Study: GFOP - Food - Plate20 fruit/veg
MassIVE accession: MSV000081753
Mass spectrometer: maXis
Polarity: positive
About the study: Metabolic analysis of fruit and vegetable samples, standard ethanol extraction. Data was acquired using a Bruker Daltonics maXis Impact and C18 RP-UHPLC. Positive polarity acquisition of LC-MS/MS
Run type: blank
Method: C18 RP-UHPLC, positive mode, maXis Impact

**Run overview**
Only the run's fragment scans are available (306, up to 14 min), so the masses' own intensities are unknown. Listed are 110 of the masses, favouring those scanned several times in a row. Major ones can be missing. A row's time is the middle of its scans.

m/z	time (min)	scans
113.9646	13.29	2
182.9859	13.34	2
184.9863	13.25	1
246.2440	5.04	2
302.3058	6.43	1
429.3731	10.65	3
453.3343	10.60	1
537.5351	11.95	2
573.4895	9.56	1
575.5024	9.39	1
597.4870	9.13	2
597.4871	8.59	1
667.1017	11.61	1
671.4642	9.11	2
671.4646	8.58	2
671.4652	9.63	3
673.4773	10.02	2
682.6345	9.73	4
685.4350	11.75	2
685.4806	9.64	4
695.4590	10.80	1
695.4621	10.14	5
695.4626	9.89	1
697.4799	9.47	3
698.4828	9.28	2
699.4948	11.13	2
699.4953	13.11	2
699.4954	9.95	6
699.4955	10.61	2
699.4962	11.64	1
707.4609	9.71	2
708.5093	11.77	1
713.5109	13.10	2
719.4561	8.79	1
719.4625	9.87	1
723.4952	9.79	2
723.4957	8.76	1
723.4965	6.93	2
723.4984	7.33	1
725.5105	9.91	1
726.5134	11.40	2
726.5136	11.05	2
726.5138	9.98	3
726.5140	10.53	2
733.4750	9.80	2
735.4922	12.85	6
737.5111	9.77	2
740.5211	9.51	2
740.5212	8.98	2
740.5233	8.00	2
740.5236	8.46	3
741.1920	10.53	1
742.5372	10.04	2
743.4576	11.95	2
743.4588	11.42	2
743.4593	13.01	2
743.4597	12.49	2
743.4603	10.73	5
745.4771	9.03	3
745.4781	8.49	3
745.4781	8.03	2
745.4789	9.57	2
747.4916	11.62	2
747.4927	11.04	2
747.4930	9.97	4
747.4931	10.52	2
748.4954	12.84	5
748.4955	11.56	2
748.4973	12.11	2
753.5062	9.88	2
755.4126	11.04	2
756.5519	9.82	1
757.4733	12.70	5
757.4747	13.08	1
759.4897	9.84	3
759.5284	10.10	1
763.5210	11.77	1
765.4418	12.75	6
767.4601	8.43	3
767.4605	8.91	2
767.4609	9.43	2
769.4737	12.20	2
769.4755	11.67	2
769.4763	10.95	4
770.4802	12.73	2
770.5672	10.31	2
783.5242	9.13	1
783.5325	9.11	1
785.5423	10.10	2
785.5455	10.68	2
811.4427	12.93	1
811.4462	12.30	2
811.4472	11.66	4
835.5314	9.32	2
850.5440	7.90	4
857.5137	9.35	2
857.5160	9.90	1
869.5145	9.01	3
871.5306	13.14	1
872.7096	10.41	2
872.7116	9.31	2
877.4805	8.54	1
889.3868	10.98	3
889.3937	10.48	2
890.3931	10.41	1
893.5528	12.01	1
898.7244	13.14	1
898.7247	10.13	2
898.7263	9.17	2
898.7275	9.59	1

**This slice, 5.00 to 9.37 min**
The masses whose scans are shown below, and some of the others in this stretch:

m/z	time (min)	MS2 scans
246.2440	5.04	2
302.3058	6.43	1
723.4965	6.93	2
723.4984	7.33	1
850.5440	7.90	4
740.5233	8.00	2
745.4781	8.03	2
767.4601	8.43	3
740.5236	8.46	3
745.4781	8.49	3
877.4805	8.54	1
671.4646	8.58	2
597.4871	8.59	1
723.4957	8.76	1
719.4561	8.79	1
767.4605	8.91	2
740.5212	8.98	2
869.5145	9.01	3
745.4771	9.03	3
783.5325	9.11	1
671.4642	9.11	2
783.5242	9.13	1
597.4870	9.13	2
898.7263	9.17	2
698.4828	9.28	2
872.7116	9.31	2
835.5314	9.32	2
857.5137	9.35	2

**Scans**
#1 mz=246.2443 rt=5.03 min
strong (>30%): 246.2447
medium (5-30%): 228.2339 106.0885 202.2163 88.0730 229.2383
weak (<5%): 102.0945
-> The ion is C14H32NO2+. A better scan would help confirm this.

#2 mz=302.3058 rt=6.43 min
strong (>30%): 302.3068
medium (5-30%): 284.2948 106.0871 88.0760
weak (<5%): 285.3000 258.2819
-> The ion is C18H40NO2+.
Annotated peaks:
- 284.2948: C18H38NO+
- 302.3068: C18H40NO2+ (precursor)

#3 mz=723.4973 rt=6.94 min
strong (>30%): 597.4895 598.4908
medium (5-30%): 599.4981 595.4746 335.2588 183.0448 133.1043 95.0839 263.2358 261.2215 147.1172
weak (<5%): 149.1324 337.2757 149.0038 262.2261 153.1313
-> Ion C41H72O8P+, likely [M+H]+ of C41H71O8P; structure open.
Annotated peaks:
- 147.1172: C11H15+
- 149.1324: C11H17+
- 183.0448: C12H7O2+
- 263.2358: C18H31O+
- 335.2588: C21H35O3+
- 337.2757: C21H37O3+
- 595.4746: C39H63O4+

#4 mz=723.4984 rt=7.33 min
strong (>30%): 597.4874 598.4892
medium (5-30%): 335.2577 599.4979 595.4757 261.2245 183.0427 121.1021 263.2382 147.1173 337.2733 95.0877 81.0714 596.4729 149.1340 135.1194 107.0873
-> Ion C41H72O8P+, likely [M+H]+ of C41H71O8P; structure open.
Annotated peaks:
- 147.1173: C11H15+
- 263.2382: C18H31O+
- 335.2577: C21H35O3+
- 337.2733: C21H37O3+
- 595.4757: C39H63O4+

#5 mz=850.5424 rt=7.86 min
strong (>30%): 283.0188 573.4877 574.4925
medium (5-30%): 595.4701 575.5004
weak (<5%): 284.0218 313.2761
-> Best ion formula, uncertain: C43H81NO13P+.
Annotated peaks:
- 575.5004: C37H67O4+
- 595.4701: C32H68O7P+

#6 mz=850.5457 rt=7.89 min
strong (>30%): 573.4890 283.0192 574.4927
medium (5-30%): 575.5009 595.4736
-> phosphatidylinositol; PI 34:3; C43H77O13P; [M+NH4]+. Sum composition; the individual chains are not resolved.
Annotated peaks:
- 283.0192: C8H12O9P+
- 575.5009: C37H67O4+

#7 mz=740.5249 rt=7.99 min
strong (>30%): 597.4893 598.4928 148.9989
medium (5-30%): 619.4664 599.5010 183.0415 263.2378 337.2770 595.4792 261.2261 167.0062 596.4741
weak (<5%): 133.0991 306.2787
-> Best ion formula, uncertain: C41H75NO8P+. Class: Glycerophospholipids.
Annotated peaks:
- 183.0415: C5H12O5P+
- 263.2378: C18H31O+
- 306.2787: C20H36NO+
- 599.5010: C39H67O4+
- 619.4664: C34H68O7P+
Possible structures for C41H71O8P [M+NH4]+ (probability):
- CCC=CCC=CCC=CCCCCCCCC(=O)OC(COC(=O)CCCCCCCC=CCC=CCCCCC)COP(=O)(O)OCC (22%)
- something else (78%)

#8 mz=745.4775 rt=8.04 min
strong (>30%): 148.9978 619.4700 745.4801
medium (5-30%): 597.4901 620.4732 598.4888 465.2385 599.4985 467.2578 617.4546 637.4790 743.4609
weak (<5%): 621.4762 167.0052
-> Ion C41H71NaO8P+, likely [M+Na]+ of C41H71O8P; structure open. Class: Glycerophospholipids.
Annotated peaks:
- 467.2578: C25H40O6P+
- 597.4901: C39H65O4+
- 745.4801: C41H71NaO8P+ (precursor)

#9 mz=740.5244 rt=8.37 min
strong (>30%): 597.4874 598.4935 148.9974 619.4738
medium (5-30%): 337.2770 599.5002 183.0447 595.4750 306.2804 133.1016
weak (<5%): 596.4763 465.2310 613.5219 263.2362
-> Best ion formula, uncertain: C41H75NO8P+. Class: Glycerophospholipids.
Annotated peaks:
- 133.1016: C10H13+
- 183.0447: C12H7O2+
- 263.2362: C18H31O+
- 306.2804: C20H36NO+
- 337.2770: C24H35N+•
- 595.4750: C39H63O4+
- 599.5002: C39H67O4+
- 613.5219: C40H69O4+
Possible structures for C41H71O8P [M+NH4]+ (probability):
- CCC=CCC=CCC=CCCCCCCCC(=O)OC(COC(=O)CCCCCCCC=CCC=CCCCCC)COP(=O)(O)OCC (22%)
- something else (78%)

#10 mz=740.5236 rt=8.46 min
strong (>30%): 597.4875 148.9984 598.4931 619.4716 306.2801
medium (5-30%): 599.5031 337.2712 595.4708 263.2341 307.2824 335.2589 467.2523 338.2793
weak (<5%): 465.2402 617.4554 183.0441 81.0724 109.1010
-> Best ion formula, uncertain: C41H75NO8P+. Class: Glycerophospholipids.
Annotated peaks:
- 109.1010: C8H13+
- 183.0441: C12H7O2+
- 306.2801: C20H36NO+
- 335.2589: C21H35O3+
- 337.2712: C21H37O3+
- 338.2793: C17H41NO3P+
- 599.5031: C39H67O4+
- 617.4554: C34H66O7P+
- 619.4716: C34H68O7P+
Possible structures for C41H71O8P [M+NH4]+ (probability):
- CCC=CCC=CCC=CCCCCCCCC(=O)OC(COC(=O)CCCCCCCC=CCC=CCCCCC)COP(=O)(O)OCC (22%)
- something else (78%)

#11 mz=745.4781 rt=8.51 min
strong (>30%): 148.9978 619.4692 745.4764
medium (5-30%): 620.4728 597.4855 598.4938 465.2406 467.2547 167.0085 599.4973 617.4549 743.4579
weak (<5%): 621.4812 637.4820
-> Ion C41H71NaO8P+, likely [M+Na]+ of C41H71O8P; structure open. Class: Glycerophospholipids.
Annotated peaks:
- 167.0085: C2H9NaO5P+
- 745.4764: C41H71NaO8P+ (precursor)

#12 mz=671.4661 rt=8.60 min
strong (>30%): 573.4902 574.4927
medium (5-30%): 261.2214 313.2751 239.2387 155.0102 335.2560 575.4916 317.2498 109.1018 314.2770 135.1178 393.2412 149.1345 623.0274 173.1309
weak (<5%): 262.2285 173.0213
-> Ion C37H68O8P+, likely [M+H]+ of C37H67O8P; structure open. Class: Glycerophospholipids.
Annotated peaks:
- 109.1018: C8H13+
- 135.1178: C10H15+
- 155.0102: C3H8O5P+
- 173.0213: C3H10O6P+
- 313.2751: C19H37O3+
- 335.2560: C21H35O3+
- 393.2412: C19H38O6P+

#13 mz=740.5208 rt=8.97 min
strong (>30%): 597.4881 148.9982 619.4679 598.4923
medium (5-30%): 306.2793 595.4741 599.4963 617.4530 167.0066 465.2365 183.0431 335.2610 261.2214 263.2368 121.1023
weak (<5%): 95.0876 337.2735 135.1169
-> Best ion formula, uncertain: C41H75NO8P+. Class: Glycerophospholipids.
Annotated peaks:
- 135.1169: C10H15+
- 183.0431: C12H7O2+
- 263.2368: C18H31O+
- 306.2793: C20H36NO+
- 337.2735: C21H37O3+
- 595.4741: C39H63O4+
- 617.4530: C34H66O7P+
- 619.4679: C34H68O7P+
Possible structures for C41H71O8P [M+NH4]+ (probability):
- CCC=CCC=CCC=CCCCCCCCC(=O)OC(COC(=O)CCCCCCCC=CCC=CCCCCC)COP(=O)(O)OCC (22%)
- something else (78%)

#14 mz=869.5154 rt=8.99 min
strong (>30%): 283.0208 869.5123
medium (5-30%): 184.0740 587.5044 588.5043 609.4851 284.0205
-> Likely the lipid PI 35:3 (C44H79O13P, [M+Na]+).

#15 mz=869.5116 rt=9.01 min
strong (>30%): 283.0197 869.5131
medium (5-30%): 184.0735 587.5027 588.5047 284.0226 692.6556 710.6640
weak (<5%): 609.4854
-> Likely the lipid PI 35:3 (C44H79O13P, [M+Na]+).

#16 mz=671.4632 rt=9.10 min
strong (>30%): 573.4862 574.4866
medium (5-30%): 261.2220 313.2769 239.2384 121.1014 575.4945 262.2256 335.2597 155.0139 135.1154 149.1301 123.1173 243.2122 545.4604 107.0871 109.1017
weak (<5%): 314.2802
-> Ion C37H68O8P+, likely [M+H]+ of C37H67O8P; structure open.
Annotated peaks:
- 109.1017: C8H13+
- 123.1173: C9H15+
- 239.2384: C16H31O+
- 243.2122: C18H27+
- 335.2597: C21H35O3+

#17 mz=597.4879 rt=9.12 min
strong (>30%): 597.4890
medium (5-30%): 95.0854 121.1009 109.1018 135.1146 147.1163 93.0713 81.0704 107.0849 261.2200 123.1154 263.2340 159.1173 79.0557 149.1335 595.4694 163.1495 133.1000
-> Best ion formula, uncertain: C39H65O4+.
Annotated peaks:
- 81.0704: C6H9+
- 95.0854: C7H11+
- 107.0849: C8H11+
- 109.1018: C8H13+
- 133.1000: C10H13+
- 147.1163: C11H15+
- 149.1335: C11H17+
- 159.1173: C12H15+
- 597.4890: C39H65O4+ (precursor)

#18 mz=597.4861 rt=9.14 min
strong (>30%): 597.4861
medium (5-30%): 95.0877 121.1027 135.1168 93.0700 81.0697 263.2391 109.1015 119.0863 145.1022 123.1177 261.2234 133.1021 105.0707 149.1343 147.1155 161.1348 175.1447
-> The ion is C39H65O4+. Class: Glycerolipids.
Annotated peaks:
- 81.0697: C6H9+
- 93.0700: C7H9+
- 105.0707: C8H9+
- 109.1015: C8H13+
- 119.0863: C9H11+
- 123.1177: C9H15+
- 133.1021: C10H13+
- 135.1168: C10H15+
- 145.1022: C11H13+
- 597.4861: C39H65O4+ (precursor)

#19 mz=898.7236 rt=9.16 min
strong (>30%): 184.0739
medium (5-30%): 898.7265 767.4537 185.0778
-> Fragments are those of a phosphatidylcholine. Mass fits PC 44:2, C52H100NO8P, as [M+H]+. Sum composition; the individual chains are not resolved.
Annotated peaks:
- 184.0739: C5H15NO4P+
- 898.7265: C52H101NO8P+ (precursor)

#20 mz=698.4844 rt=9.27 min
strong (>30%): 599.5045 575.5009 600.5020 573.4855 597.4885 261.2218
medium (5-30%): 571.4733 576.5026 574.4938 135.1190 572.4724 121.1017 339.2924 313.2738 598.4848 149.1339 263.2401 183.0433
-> Not annotated.

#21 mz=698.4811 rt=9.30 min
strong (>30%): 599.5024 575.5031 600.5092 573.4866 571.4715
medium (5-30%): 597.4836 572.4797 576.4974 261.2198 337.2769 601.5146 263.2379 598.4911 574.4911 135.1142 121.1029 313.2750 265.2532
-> No confident match or formula.

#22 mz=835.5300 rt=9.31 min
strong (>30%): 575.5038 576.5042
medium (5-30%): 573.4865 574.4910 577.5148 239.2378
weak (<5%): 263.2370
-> A weak lead: PI 34:2, C43H79O13P, [M+H]+.
Annotated peaks:
- 239.2378: C16H31O+
- 263.2370: C18H31O+
- 575.5038: C37H67O4+

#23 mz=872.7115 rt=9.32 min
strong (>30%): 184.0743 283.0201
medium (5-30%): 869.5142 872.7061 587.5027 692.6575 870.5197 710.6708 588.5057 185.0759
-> [M+H]+ of PC 42:1, C50H98NO8P (rule-based lipid annotation). Sum composition; the individual chains are not resolved.
Annotated peaks:
- 692.6575: C44H86NO4+
- 872.7061: C50H99NO8P+ (precursor)

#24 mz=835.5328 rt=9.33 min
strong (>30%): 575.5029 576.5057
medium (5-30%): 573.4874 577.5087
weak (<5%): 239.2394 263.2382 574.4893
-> A weak lead: PI 34:2, C43H79O13P, [M+H]+.
Annotated peaks:
- 263.2382: C18H31O+
- 575.5029: C37H67O4+

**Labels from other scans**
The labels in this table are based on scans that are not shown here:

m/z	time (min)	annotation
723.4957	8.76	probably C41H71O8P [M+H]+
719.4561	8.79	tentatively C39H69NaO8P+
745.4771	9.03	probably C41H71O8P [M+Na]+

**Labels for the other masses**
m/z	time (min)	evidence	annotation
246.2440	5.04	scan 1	probably C14H32NO2+
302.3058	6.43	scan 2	C18H40NO2+
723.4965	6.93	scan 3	probably C41H71O8P [M+H]+
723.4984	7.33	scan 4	probably C41H71O8P [M+H]+
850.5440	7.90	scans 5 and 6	PI 34:3, C43H77O13P [M+NH4]+
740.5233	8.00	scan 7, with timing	probably [M+NH4]+ of the molecule that gives 745.4781 (C41H71O8P)
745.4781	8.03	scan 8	probably C41H71O8P [M+Na]+
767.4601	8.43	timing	probably [M+2Na-H]+ of the molecule that gives 745.4781 (C41H71O8P)
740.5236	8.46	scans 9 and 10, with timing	probably [M+NH4]+ of the molecule that gives 745.4781 (C41H71O8P)
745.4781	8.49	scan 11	probably C41H71O8P [M+Na]+
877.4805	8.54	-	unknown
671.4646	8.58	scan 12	probably C37H67O8P [M+H]+
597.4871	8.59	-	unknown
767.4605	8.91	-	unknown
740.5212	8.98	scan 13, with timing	probably [M+NH4]+ of the molecule that gives 745.4771 (C41H71O8P)
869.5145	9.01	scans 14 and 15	likely PI 35:3, C44H79O13P [M+Na]+
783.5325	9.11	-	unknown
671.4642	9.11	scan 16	probably C37H67O8P [M+H]+
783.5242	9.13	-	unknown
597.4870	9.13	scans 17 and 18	tentatively C39H65O4+
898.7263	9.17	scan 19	PC 44:2, C52H100NO8P [M+H]+
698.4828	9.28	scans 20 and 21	unknown
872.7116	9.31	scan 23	PC 42:1, C50H98NO8P [M+H]+
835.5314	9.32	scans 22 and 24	tentatively PI 34:2, C43H79O13P [M+H]+
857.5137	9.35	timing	probably [M+Na]+ of the molecule that gives 835.5314 (tentatively PI 34:2)

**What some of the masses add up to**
- At 8.03 min, 2 masses probably come from one molecule, C41H71O8P: 745.4781 [M+Na]+ and 740.5233 [M+NH4]+.
- At 8.49 min, 3 masses probably come from one molecule, C41H71O8P: 745.4781 [M+Na]+, 740.5236 [M+NH4]+ and 767.4601 [M+2Na-H]+.
- At 9.03 min, 2 masses probably come from one molecule, C41H71O8P: 745.4771 [M+Na]+ and 740.5212 [M+NH4]+.
- At 9.32 min, 2 masses probably come from one molecule, tentatively PI 34:2 (C43H79O13P): 835.5314 [M+H]+ and 857.5137 [M+Na]+.